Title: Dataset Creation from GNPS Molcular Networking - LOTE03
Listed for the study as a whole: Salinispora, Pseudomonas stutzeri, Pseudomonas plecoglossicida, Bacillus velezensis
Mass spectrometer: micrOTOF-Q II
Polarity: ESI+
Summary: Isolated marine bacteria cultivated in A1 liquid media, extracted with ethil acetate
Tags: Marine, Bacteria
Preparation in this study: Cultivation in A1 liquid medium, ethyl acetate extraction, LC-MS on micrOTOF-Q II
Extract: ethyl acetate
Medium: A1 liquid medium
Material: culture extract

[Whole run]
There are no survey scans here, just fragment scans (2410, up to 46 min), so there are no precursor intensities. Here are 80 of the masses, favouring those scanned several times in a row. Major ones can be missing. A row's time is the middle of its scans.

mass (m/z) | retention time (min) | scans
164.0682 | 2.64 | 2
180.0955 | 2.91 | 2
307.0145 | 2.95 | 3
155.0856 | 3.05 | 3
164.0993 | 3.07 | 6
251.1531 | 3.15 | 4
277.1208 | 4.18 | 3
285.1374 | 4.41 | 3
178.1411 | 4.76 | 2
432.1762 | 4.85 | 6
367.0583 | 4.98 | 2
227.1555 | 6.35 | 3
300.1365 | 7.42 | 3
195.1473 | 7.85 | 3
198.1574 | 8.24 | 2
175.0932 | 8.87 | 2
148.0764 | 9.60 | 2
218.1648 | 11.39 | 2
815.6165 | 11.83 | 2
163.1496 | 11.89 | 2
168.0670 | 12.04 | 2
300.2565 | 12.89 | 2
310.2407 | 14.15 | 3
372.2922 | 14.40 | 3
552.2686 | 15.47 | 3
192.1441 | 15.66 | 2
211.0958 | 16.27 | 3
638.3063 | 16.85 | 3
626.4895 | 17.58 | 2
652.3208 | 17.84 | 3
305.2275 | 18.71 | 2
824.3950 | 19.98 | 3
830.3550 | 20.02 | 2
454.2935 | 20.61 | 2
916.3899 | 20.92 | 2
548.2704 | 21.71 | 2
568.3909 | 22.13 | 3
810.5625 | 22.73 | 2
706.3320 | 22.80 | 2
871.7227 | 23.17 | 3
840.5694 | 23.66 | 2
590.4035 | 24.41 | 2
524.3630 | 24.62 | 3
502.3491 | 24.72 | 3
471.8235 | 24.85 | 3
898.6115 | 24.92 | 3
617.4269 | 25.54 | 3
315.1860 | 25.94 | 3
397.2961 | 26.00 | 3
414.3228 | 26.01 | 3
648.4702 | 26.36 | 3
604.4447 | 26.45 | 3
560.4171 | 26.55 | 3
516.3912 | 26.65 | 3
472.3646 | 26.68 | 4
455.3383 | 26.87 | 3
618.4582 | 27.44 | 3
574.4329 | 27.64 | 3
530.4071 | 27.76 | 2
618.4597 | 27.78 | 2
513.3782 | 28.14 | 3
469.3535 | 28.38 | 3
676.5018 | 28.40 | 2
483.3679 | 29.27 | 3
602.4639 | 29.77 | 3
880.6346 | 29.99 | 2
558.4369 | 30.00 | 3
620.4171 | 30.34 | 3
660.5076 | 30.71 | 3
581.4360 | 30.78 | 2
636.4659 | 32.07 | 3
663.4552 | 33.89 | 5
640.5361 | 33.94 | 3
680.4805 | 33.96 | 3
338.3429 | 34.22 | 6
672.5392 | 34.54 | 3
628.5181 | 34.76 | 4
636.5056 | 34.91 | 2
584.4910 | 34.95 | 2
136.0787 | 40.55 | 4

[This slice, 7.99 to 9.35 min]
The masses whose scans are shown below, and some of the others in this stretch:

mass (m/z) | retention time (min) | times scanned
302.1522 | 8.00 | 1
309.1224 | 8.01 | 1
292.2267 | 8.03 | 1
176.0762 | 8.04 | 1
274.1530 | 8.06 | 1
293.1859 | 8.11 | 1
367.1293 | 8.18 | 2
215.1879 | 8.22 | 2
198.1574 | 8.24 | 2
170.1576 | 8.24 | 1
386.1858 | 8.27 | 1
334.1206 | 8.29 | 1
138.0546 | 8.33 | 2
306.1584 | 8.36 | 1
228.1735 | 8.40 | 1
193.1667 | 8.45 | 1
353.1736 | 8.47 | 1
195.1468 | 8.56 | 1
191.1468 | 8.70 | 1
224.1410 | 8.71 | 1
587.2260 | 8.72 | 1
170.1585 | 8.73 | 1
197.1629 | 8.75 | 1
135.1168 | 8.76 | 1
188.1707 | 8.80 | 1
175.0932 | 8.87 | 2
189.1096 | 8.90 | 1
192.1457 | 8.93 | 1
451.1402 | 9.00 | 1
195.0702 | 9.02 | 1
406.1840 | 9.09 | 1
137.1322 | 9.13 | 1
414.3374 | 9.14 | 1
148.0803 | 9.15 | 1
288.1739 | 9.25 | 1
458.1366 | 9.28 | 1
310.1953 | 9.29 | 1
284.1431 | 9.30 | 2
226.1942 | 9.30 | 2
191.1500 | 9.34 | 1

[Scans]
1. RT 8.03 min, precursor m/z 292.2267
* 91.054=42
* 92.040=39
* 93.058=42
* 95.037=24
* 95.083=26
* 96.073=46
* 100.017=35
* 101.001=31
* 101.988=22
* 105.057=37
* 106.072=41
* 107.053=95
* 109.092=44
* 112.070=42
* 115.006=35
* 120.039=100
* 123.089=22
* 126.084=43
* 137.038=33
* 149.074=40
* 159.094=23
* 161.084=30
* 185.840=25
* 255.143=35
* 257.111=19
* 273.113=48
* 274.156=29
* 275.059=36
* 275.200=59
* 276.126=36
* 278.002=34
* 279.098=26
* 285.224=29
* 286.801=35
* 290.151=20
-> Precursor loses NH3 to 275.200. Ion formula probably C18H30NO2+. Much of the strong signal is not assigned to this ion.

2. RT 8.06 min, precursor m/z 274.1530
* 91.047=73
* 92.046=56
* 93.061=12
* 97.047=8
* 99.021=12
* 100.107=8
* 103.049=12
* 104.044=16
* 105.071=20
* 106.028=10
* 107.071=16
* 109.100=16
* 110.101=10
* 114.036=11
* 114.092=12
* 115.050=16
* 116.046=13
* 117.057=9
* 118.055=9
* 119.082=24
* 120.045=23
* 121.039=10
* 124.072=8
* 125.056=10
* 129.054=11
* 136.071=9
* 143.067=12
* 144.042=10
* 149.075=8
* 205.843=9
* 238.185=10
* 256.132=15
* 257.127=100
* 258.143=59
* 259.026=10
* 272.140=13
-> Precursor loses NH3 to 257.127. Low-mass fragments fit 103.049 C3H7N2O2+. Formula: undetermined. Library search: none.

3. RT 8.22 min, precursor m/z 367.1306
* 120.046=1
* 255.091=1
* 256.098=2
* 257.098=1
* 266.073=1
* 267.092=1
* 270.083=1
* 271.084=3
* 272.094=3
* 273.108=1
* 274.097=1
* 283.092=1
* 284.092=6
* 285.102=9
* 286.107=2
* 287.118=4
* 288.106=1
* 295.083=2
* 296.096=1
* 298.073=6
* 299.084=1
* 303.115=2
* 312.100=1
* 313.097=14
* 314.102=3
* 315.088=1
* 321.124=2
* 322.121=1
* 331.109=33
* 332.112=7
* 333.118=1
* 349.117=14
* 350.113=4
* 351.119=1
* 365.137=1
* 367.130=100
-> Precursor loses H2O to 349.117, 2 H2O to 331.109, 3 H2O to 313.097. Fragment formulas: 349.117 C20H17N2O4+, 331.109 C20H15N2O3+, 313.097 C20H13N2O2+, 298.073 C16H12NO5+, 285.102 C19H13N2O+, 284.092 C16H14NO4+. Ion formula probably C20H19N2O5+. (p = 0.66)

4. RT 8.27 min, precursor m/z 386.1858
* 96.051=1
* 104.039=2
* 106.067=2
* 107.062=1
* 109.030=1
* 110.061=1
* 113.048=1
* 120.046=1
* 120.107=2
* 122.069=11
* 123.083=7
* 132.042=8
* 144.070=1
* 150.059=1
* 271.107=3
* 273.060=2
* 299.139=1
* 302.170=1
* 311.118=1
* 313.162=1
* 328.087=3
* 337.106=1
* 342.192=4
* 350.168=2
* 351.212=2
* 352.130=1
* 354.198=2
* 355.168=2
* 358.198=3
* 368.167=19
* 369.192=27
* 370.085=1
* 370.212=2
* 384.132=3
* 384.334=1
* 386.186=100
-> Ion formula probably C19H24N5O4+. This scan alone may not settle the call.

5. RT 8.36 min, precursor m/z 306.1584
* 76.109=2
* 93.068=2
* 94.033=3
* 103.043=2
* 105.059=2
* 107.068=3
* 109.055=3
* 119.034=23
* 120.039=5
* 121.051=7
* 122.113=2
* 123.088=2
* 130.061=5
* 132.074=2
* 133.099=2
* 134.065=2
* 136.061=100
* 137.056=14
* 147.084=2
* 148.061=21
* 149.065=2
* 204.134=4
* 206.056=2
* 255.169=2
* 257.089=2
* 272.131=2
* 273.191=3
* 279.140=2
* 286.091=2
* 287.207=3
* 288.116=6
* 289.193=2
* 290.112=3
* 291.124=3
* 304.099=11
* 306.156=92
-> Tentative formulas, best first: C12H25N3O4P+, score 0.10. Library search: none.

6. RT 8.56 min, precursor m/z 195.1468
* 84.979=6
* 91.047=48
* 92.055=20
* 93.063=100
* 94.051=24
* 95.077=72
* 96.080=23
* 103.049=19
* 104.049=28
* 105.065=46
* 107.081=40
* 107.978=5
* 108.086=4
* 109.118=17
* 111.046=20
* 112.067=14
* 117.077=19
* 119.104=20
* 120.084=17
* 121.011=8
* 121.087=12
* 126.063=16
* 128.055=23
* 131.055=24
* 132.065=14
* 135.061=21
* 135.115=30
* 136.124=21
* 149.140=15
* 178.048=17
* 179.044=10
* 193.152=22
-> Precursor loses CH2O2 to 149.140. Low-mass fragments fit 149.140 C5H17N4O+. Formula: undetermined. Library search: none.

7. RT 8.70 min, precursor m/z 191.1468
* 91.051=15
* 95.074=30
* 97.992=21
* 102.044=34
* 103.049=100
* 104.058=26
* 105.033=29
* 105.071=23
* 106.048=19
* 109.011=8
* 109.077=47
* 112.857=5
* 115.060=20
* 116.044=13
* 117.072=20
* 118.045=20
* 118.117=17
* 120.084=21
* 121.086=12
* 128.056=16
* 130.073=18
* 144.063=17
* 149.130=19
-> Low-mass fragments fit 103.049 C3H7N2O2+. Formula: undetermined. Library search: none.

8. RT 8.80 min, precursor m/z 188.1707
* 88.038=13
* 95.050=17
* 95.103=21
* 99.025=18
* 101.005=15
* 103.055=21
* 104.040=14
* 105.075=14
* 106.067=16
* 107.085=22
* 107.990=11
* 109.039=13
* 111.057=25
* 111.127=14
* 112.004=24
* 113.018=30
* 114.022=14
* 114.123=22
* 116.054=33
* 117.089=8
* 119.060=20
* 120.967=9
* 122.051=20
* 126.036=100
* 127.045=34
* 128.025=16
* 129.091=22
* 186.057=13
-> Formula: undetermined. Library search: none.

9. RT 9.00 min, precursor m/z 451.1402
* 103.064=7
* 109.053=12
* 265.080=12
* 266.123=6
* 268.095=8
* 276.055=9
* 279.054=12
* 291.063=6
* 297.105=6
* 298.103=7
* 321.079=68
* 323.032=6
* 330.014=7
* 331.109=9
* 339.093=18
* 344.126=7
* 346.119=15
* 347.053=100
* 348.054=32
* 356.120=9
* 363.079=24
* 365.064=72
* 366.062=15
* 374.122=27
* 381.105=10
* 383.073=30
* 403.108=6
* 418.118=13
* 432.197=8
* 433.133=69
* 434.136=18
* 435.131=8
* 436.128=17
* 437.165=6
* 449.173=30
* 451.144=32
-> Precursor loses C5H8 to 383.073. Tentative formulas, best first: C20H24ClN4O6+, score 0.11. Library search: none.

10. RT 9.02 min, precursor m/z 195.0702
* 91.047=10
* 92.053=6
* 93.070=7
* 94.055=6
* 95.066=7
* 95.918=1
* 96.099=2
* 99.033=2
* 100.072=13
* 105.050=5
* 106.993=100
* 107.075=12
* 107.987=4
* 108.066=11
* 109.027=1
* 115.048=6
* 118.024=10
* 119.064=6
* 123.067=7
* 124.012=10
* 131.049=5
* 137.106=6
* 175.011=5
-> Tentative formulas, best first: C8H11N4S+, score 0.11. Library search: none.

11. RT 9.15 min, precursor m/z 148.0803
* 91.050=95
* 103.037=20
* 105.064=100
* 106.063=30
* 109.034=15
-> Low-mass fragments fit 105.064 C3H9N2O2+. Formula: undetermined. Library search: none.

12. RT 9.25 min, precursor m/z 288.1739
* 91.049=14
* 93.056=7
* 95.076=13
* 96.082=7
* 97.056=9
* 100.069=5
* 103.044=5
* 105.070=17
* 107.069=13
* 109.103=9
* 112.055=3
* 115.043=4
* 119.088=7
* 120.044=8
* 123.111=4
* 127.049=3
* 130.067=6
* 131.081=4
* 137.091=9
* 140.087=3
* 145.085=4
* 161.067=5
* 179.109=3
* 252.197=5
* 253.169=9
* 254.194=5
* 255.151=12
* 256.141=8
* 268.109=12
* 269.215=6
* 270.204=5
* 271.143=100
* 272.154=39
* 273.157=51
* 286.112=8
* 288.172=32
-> Low-mass fragments fit 109.103 C8H13+, 107.069 C4H11O3+, 96.082 C6H10N+. Formula: undetermined. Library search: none.

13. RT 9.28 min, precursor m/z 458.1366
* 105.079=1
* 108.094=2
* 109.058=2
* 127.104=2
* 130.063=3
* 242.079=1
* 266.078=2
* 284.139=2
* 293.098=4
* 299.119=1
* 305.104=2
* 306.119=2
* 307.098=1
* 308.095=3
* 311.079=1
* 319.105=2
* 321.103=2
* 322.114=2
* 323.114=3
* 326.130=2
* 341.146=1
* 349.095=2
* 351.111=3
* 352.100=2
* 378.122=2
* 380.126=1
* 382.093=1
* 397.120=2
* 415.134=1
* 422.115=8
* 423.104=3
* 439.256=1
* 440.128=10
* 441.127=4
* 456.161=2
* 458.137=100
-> Precursor loses H2O to 440.128, 2 H2O to 422.115. Formula: undetermined. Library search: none.

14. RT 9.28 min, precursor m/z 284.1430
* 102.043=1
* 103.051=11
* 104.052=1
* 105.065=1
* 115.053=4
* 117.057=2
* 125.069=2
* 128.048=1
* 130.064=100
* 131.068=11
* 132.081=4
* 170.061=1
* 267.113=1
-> cyclo(L-Trp-L-Pro), O=C1NC(Cc2c[nH]c3ccccc23)C(=O)N2CCCC12 or a close isomer (C16H17N3O2, [M+H]+). (p = 0.96) Likely class: Carboxylic acids and derivatives.

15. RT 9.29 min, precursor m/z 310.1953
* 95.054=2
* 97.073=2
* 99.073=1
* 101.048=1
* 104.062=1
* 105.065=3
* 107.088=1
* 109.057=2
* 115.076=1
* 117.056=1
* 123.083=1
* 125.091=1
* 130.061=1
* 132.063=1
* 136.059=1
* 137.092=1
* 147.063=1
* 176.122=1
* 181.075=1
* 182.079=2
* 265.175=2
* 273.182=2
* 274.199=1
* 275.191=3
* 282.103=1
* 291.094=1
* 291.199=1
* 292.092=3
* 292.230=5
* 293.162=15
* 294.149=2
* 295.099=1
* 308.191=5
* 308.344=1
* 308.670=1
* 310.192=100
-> Precursor loses CH3NO to 265.175. Low-mass fragments fit 105.065 C3H9N2O2+. Formula: undetermined. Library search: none.

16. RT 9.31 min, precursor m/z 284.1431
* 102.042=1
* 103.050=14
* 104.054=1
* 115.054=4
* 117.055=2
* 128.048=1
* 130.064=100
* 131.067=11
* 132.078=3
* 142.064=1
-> Tentatively cyclo(L-Trp-L-Pro), O=C1NC(Cc2c[nH]c3ccccc23)C(=O)N2CCCC12 or a related isomer (C16H17N3O2, [M+H]+). (p = 0.54).
Structure candidates for C16H17N3O2 [M+H]+, most likely first: cyclo(L-Trp-L-Pro), O=C1NC(Cc2c[nH]c3ccccc23)C(=O)N2CCCC12 (0.40); other (0.60)

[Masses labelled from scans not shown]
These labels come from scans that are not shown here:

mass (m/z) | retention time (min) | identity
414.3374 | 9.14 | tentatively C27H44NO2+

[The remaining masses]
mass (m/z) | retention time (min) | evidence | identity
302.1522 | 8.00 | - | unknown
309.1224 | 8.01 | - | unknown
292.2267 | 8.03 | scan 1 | tentatively C18H30NO2+ (the spectrum may be mixed)
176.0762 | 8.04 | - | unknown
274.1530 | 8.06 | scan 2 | unknown
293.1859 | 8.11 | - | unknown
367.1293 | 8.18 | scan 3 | tentatively C20H19N2O5+
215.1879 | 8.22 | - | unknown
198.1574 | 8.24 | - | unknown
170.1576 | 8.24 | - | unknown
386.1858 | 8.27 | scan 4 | tentatively C19H24N5O4+
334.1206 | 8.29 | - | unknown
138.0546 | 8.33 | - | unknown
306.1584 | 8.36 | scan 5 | unknown
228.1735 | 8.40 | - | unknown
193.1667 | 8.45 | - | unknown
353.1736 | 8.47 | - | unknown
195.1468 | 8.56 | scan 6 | unknown
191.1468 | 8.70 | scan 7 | unknown
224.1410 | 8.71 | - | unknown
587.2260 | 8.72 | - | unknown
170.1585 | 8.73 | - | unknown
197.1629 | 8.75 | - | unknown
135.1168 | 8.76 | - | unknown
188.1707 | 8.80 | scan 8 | unknown
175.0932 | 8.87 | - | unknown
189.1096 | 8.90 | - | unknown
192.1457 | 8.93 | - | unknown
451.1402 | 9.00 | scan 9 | unknown
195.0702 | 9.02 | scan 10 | unknown
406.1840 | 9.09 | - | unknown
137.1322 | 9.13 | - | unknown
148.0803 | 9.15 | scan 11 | unknown
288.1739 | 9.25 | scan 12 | unknown
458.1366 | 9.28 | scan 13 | unknown
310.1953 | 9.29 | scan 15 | unknown
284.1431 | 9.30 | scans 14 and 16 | cyclo(L-Trp-L-Pro) or an isomer, C16H17N3O2 [M+H]+
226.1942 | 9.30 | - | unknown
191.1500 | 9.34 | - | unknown